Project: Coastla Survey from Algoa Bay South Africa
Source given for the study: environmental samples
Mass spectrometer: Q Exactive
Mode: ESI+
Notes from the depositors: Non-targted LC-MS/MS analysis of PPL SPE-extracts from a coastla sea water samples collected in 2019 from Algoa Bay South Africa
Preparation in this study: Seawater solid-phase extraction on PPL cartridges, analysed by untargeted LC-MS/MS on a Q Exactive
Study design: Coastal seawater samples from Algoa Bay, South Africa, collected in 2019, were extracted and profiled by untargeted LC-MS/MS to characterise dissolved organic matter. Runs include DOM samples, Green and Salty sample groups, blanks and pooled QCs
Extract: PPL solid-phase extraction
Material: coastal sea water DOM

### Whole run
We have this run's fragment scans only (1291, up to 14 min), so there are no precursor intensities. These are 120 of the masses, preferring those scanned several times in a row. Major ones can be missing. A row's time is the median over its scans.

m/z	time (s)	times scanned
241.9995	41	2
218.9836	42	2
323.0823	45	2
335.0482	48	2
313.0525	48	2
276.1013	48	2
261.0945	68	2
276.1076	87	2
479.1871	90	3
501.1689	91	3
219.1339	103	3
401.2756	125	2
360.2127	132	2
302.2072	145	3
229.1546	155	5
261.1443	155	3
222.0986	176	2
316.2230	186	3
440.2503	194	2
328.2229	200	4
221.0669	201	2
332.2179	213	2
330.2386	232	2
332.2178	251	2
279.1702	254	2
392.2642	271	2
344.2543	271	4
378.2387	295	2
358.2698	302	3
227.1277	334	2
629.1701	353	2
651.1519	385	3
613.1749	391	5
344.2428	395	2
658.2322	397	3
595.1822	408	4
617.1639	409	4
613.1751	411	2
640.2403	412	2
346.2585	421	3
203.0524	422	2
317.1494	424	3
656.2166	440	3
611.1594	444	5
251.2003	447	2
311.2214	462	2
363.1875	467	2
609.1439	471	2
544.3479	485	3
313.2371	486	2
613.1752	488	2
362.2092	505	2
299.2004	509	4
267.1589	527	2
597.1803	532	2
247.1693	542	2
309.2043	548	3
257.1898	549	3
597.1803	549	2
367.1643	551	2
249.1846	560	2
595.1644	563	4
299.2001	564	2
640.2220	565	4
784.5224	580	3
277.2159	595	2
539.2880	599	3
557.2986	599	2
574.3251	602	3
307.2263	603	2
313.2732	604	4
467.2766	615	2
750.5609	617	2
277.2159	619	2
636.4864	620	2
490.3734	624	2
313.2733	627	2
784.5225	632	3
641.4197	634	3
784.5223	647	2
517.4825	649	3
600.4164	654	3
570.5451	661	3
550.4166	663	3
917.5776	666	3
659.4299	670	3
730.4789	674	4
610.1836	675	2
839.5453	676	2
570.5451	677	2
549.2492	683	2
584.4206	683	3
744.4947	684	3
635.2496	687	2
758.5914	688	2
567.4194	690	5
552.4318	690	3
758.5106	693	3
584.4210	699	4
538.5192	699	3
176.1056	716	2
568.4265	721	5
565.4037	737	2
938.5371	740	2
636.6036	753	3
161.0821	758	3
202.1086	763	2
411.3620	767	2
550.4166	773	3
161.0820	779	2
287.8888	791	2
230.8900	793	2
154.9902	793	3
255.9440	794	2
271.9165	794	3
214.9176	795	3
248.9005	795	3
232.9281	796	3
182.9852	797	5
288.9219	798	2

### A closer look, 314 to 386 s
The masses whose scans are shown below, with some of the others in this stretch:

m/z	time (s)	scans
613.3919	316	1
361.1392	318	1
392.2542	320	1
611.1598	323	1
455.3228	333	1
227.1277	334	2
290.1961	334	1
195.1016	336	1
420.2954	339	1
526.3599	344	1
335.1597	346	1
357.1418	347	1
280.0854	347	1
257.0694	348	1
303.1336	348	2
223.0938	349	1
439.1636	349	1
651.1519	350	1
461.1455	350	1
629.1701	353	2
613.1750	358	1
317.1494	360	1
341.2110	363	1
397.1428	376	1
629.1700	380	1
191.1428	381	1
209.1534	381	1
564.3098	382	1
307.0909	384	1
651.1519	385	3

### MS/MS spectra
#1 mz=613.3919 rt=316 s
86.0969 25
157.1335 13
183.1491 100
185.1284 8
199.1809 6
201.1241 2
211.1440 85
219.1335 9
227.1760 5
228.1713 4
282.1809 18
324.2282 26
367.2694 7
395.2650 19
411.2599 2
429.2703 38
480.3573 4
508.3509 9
Fragments with one fitting formula: 157.1335 C8H17N2O+, 86.0969 C5H12N+. Commonly read as 86.0969 (leucine or isoleucine immonium), though other structures fit. Candidate ion formulas, none certain: C29H53N6O8+, score 0.23. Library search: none.

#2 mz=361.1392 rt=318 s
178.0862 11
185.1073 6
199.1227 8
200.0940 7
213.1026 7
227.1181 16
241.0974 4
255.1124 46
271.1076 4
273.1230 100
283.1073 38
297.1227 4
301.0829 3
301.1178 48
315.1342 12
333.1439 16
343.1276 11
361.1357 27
Likely formula C18H20N2O6 ([M+H]+, ion C18H21N2O6+). Confidence 0.97.
Structure candidates for C18H20N2O6 [M+H]+, most likely first: CC1=C(CCC(=O)O)C(=Cc2[nH]c(C=O)c(C)c2CCC(=O)O)NC1=O (in silico) 0.09 | Cc1c(-c2[nH]c(C=O)c(CCC(=O)O)c2C)[nH]c(C=O)c1CCC(=O)O (in silico) 0.03 | Cc1c(C=O)[nH]c(-c2[nH]c(C=O)c(C)c2CCC(=O)O)c1CCC(=O)O (in silico) 0.03 | not listed 0.85

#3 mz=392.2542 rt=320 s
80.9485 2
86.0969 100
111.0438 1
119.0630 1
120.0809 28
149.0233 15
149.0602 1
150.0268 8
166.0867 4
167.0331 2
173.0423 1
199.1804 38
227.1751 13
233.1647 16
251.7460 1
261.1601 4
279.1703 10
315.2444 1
[M+H]+ of C21H33N3O4; a weak lead is Leu-Leu-Phe, CC(C)CC(N)C(=O)NC(CC(C)C)C(=O)NC(Cc1ccccc1)C(=O)O or something close to it. Confidence 0.52.
Structure candidates for C21H33N3O4 [M+H]+, most likely first: Leu-Leu-Phe, CC(C)CC(N)C(=O)NC(CC(C)C)C(=O)NC(Cc1ccccc1)C(=O)O 0.21 | Ile-Leu-Phe, CCC(C)C(N)C(=O)NC(CC(C)C)C(=O)NC(Cc1ccccc1)C(=O)O 0.05 | Leu-Ile-Phe, CCC(C)C(NC(=O)C(N)CC(C)C)C(=O)NC(Cc1ccccc1)C(=O)O 0.05 | Ile-Ile-Phe, CCC(C)C(N)C(=O)NC(C(=O)NC(Cc1ccccc1)C(=O)O)C(C)CC 0.04 | not listed 0.65

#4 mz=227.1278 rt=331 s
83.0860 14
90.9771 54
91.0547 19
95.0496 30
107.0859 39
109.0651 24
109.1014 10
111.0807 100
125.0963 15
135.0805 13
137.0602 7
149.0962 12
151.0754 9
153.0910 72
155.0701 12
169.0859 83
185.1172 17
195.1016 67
Assigned ions: 195.1016 C11H15O3+, 169.0859 C9H13O3+, 153.0910 C9H13O2+, 111.0807 C7H11O+, 107.0859 C8H11+, 95.0496 C6H7O+. Composition C12H19O4+; not identified further. Confidence 1.00.

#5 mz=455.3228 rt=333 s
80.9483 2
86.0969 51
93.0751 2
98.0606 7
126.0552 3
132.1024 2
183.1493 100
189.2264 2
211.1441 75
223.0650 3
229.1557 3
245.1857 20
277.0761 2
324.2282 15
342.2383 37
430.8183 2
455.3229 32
Fragment formulas: 211.1441 C11H19N2O2+, 183.1493 C10H19N2O+. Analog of diprotin A (CCC(C)C(N)C(=O)N1CCCC1C(=O)NC(C(=O)O)C(C)CC); mass difference +113.0841, +C6H11NO. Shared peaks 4, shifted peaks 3. So [M+H]+ of C23H42N4O5. Probably a leucine or isoleucine residue added; the site is not known. The formula is firmer than the structure.

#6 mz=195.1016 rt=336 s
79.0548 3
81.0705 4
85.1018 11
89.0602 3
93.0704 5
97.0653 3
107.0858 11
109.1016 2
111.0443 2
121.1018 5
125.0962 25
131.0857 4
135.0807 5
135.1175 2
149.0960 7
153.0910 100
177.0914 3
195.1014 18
Assigned product ions: 153.0910 C9H13O2+, 149.0960 C10H13O+, 125.0962 C8H13O+, 107.0858 C8H11+. Composition C11H15O3+; not identified further. Confidence 1.00.

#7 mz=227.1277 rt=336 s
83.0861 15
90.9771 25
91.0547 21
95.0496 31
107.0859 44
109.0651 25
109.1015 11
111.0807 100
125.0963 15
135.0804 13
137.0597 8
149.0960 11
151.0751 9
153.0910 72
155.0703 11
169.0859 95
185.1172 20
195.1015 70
Assigned product ions: 195.1015 C11H15O3+, 169.0859 C9H13O3+, 153.0910 C9H13O2+, 111.0807 C7H11O+. Composition C12H19O4+; not identified further. Confidence 1.00. Likely class: Keto acids and derivatives.

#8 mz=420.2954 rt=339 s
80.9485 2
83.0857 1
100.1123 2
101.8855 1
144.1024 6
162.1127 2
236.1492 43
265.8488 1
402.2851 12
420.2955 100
Fragment formulas: 402.2851 C21H40NO6+, 236.1492 C10H22NO5+, 144.1024 C7H14NO2+. Formula only (level 4): C21H41NO7, [M+H]+.

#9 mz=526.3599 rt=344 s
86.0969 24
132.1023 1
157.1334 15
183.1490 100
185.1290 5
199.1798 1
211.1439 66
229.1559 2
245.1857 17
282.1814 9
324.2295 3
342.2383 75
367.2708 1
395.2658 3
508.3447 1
Fragment formulas: 342.2383 C17H32N3O4+, 245.1857 C12H25N2O3+, 211.1439 C11H19N2O2+, 183.1490 C10H19N2O+, 157.1334 C8H17N2O+, 86.0969 C5H12N+. Likely formula C26H47N5O6 ([M+H]+, ion C26H48N5O6+). Confidence 0.99.

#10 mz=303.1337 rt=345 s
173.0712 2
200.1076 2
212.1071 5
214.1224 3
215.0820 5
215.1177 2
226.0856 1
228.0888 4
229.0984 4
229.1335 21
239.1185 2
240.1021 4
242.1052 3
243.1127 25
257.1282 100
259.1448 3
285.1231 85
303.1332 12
Composition C16H19N2O4+; not identified further. Confidence 1.00.

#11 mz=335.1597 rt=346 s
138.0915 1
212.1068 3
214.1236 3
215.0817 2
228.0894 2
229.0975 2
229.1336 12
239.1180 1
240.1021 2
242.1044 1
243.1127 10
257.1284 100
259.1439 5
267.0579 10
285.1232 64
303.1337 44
Assigned product ions: 303.1337 C16H19N2O4+, 285.1232 C16H17N2O3+, 257.1284 C15H17N2O2+. Likely formula C17H22N2O5 ([M+H]+, ion C17H23N2O5+). Confidence 0.93.

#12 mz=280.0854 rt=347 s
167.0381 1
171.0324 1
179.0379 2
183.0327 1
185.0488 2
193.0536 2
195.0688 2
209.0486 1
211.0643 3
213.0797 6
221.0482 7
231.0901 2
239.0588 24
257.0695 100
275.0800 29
Likely metal adduct ion. Confidence 0.57.

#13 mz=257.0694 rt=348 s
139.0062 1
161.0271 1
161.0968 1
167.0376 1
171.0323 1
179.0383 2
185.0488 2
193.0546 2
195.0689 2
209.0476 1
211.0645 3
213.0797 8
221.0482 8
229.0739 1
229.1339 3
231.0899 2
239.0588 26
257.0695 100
Mass differences fit H2O to 239.0588, 2 H2O to 221.0482, CO2 to 213.0797, CH2O2 to 211.0645. Formula: undetermined. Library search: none.

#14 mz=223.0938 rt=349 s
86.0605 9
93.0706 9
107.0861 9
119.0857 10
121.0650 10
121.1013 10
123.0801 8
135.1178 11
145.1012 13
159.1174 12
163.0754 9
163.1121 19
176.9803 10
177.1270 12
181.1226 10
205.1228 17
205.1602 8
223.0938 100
Best ion formula, uncertain: C10H16NaO4+. The call may need more than this one scan.

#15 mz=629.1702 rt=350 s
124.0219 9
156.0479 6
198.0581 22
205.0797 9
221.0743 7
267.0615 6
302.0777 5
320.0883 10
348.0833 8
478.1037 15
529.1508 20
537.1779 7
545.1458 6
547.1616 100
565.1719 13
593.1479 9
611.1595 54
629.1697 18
Mass differences fit H2O to 611.1595. Candidate ion formulas, none certain: C32H29N4O8S+, score 0.16. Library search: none.

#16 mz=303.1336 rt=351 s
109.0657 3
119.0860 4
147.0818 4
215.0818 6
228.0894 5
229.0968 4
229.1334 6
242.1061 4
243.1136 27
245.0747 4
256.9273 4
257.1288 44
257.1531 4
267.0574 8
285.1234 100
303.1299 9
Assigned product ions: 285.1234 C16H17N2O3+, 257.1288 C15H17N2O2+, 243.1136 C14H15N2O2+, 229.1334 C14H17N2O+, 215.0818 C12H11N2O2+, 119.0860 C9H11+. Likely formula C16H18N2O4 ([M+H]+, ion C16H19N2O4+). Confidence 0.96.
Structure candidates for C16H18N2O4 [M+H]+, most likely first: C=CC1=C(C)C(=CC2=C(C)C(CCC(=O)O)C(=O)N2)NC1=O 0.23 | C=CC1=C(C)C(=O)NC1=CC1=C(C)C(CCC(=O)O)C(=O)N1 0.23 | not listed 0.54

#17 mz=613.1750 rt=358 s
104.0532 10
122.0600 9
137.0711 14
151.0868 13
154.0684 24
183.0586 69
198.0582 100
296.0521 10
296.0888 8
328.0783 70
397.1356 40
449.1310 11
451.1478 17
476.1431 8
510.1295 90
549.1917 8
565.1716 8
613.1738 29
Fragments with one fitting formula: 151.0868 C8H11N2O+, 137.0711 C7H9N2O+, 122.0600 C7H8NO+. Formula: undetermined. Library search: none.

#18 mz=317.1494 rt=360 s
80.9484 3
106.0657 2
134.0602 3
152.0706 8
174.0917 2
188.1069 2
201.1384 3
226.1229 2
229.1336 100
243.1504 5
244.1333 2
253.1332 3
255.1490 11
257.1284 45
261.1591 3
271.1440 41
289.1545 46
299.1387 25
Assigned ions: 289.1545 C16H21N2O3+, 229.1336 C14H17N2O+. Likely formula C17H20N2O4 ([M+H]+, ion C17H21N2O4+). Confidence 0.86.
Structure candidates for C17H20N2O4 [M+H]+, most likely first: CCC1=C(C)C(=O)NC1=Cc1[nH]c(C=O)c(CCC(=O)O)c1C (in silico) 0.11 | CCC1=C(C)C(=Cc2[nH]c(C=O)c(CCC(=O)O)c2C)NC1=O (in silico) 0.05 | not listed 0.84

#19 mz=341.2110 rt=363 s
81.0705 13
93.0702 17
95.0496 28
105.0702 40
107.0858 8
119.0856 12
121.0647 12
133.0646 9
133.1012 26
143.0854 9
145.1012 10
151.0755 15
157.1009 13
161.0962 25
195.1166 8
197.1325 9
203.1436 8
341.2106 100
Fragment formulas: 133.1012 C10H13+, 105.0702 C8H9+, 95.0496 C6H7O+. Composition C22H29O3+; not identified further. Confidence 1.00.

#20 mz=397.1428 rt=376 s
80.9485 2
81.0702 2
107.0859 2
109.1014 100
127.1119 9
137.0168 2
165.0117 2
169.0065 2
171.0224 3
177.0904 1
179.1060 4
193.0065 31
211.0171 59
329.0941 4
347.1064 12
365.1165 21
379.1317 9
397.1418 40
Mass differences fit CH4O to 365.1165. Assigned product ions: 211.0171 C8H7N2O3S+, 109.1014 C8H13+. Best ion formula, uncertain: C18H25N2O6S+. Confidence 0.53.

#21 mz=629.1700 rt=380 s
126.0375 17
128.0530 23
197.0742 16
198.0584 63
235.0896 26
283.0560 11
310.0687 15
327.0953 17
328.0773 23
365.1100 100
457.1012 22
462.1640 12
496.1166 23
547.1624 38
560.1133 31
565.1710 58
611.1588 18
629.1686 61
Candidate ion formulas, none certain: C32H29N4O8S+, score 0.18. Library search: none.

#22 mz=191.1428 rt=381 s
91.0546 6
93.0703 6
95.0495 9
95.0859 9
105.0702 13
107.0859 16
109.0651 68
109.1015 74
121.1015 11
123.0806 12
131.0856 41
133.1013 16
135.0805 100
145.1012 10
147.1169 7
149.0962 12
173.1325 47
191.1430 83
Assigned product ions: 173.1325 C13H17+, 135.0805 C9H11O+, 133.1013 C10H13+, 131.0856 C10H11+, 109.1015 C8H13+, 109.0651 C7H9O+. Composition C13H19O+; not identified further. Confidence 1.00.

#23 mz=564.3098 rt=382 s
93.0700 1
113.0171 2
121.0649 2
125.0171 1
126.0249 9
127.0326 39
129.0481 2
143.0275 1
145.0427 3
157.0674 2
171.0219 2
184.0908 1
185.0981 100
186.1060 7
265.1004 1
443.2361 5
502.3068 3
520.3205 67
Mass differences fit CO2 to 520.3205. Candidate ion formulas, none certain: C29H46N3O6S+, score 0.44. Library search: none.

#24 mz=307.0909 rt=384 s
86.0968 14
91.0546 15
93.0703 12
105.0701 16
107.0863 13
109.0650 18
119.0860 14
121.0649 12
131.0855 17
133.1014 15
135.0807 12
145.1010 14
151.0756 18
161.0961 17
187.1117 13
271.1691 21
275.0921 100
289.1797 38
Fragments with one fitting formula: 151.0756 C9H11O2+, 109.0650 C7H9O+, 105.0701 C8H9+, 91.0546 C7H7+, 86.0968 C5H12N+. Commonly read as 91.0546 (benzyl or tropylium), though other structures fit. Formula: undetermined. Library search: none.

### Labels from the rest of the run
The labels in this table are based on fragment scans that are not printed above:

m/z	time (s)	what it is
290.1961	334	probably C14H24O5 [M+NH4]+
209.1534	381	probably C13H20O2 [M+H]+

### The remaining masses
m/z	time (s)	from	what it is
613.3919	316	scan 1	unassigned
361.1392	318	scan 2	probably C18H20N2O6 [M+H]+
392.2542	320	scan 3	tentatively Leu-Leu-Phe or an isomer, C21H33N3O4 [M+H]+
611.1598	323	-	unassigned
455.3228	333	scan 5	probably C23H42N4O5 [M+H]+
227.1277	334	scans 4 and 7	C12H19O4+
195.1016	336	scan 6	C11H15O3+
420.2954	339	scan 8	probably C21H41NO7 [M+H]+
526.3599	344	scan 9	probably C26H47N5O6 [M+H]+
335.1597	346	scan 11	probably C17H22N2O5 [M+H]+
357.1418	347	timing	probably [M+Na]+ of the molecule that gives 335.1597 (C17H22N2O5)
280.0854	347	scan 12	probably a metal adduct ion
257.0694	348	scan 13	unassigned
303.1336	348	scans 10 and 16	probably C16H18N2O4 [M+H]+
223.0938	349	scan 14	tentatively C10H16NaO4+
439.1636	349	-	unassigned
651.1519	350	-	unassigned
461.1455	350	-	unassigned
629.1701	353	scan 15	unassigned
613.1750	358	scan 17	unassigned
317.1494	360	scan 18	probably C17H20N2O4 [M+H]+
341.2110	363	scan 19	C22H29O3+
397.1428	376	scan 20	tentatively C18H25N2O6S+
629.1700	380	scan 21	unassigned
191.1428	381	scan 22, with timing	probably [M+H-H2O]+ of the molecule that gives 209.1534 (C13H20O2)
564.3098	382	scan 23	unassigned
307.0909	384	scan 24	unassigned
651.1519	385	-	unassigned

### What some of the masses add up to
- At 346 s, 2 masses probably come from one molecule, C17H22N2O5: 335.1597 [M+H]+ and 357.1418 [M+Na]+.
- At 381 s, 2 masses probably come from one molecule, C13H20O2: 209.1534 [M+H]+ and 191.1428 [M+H-H2O]+.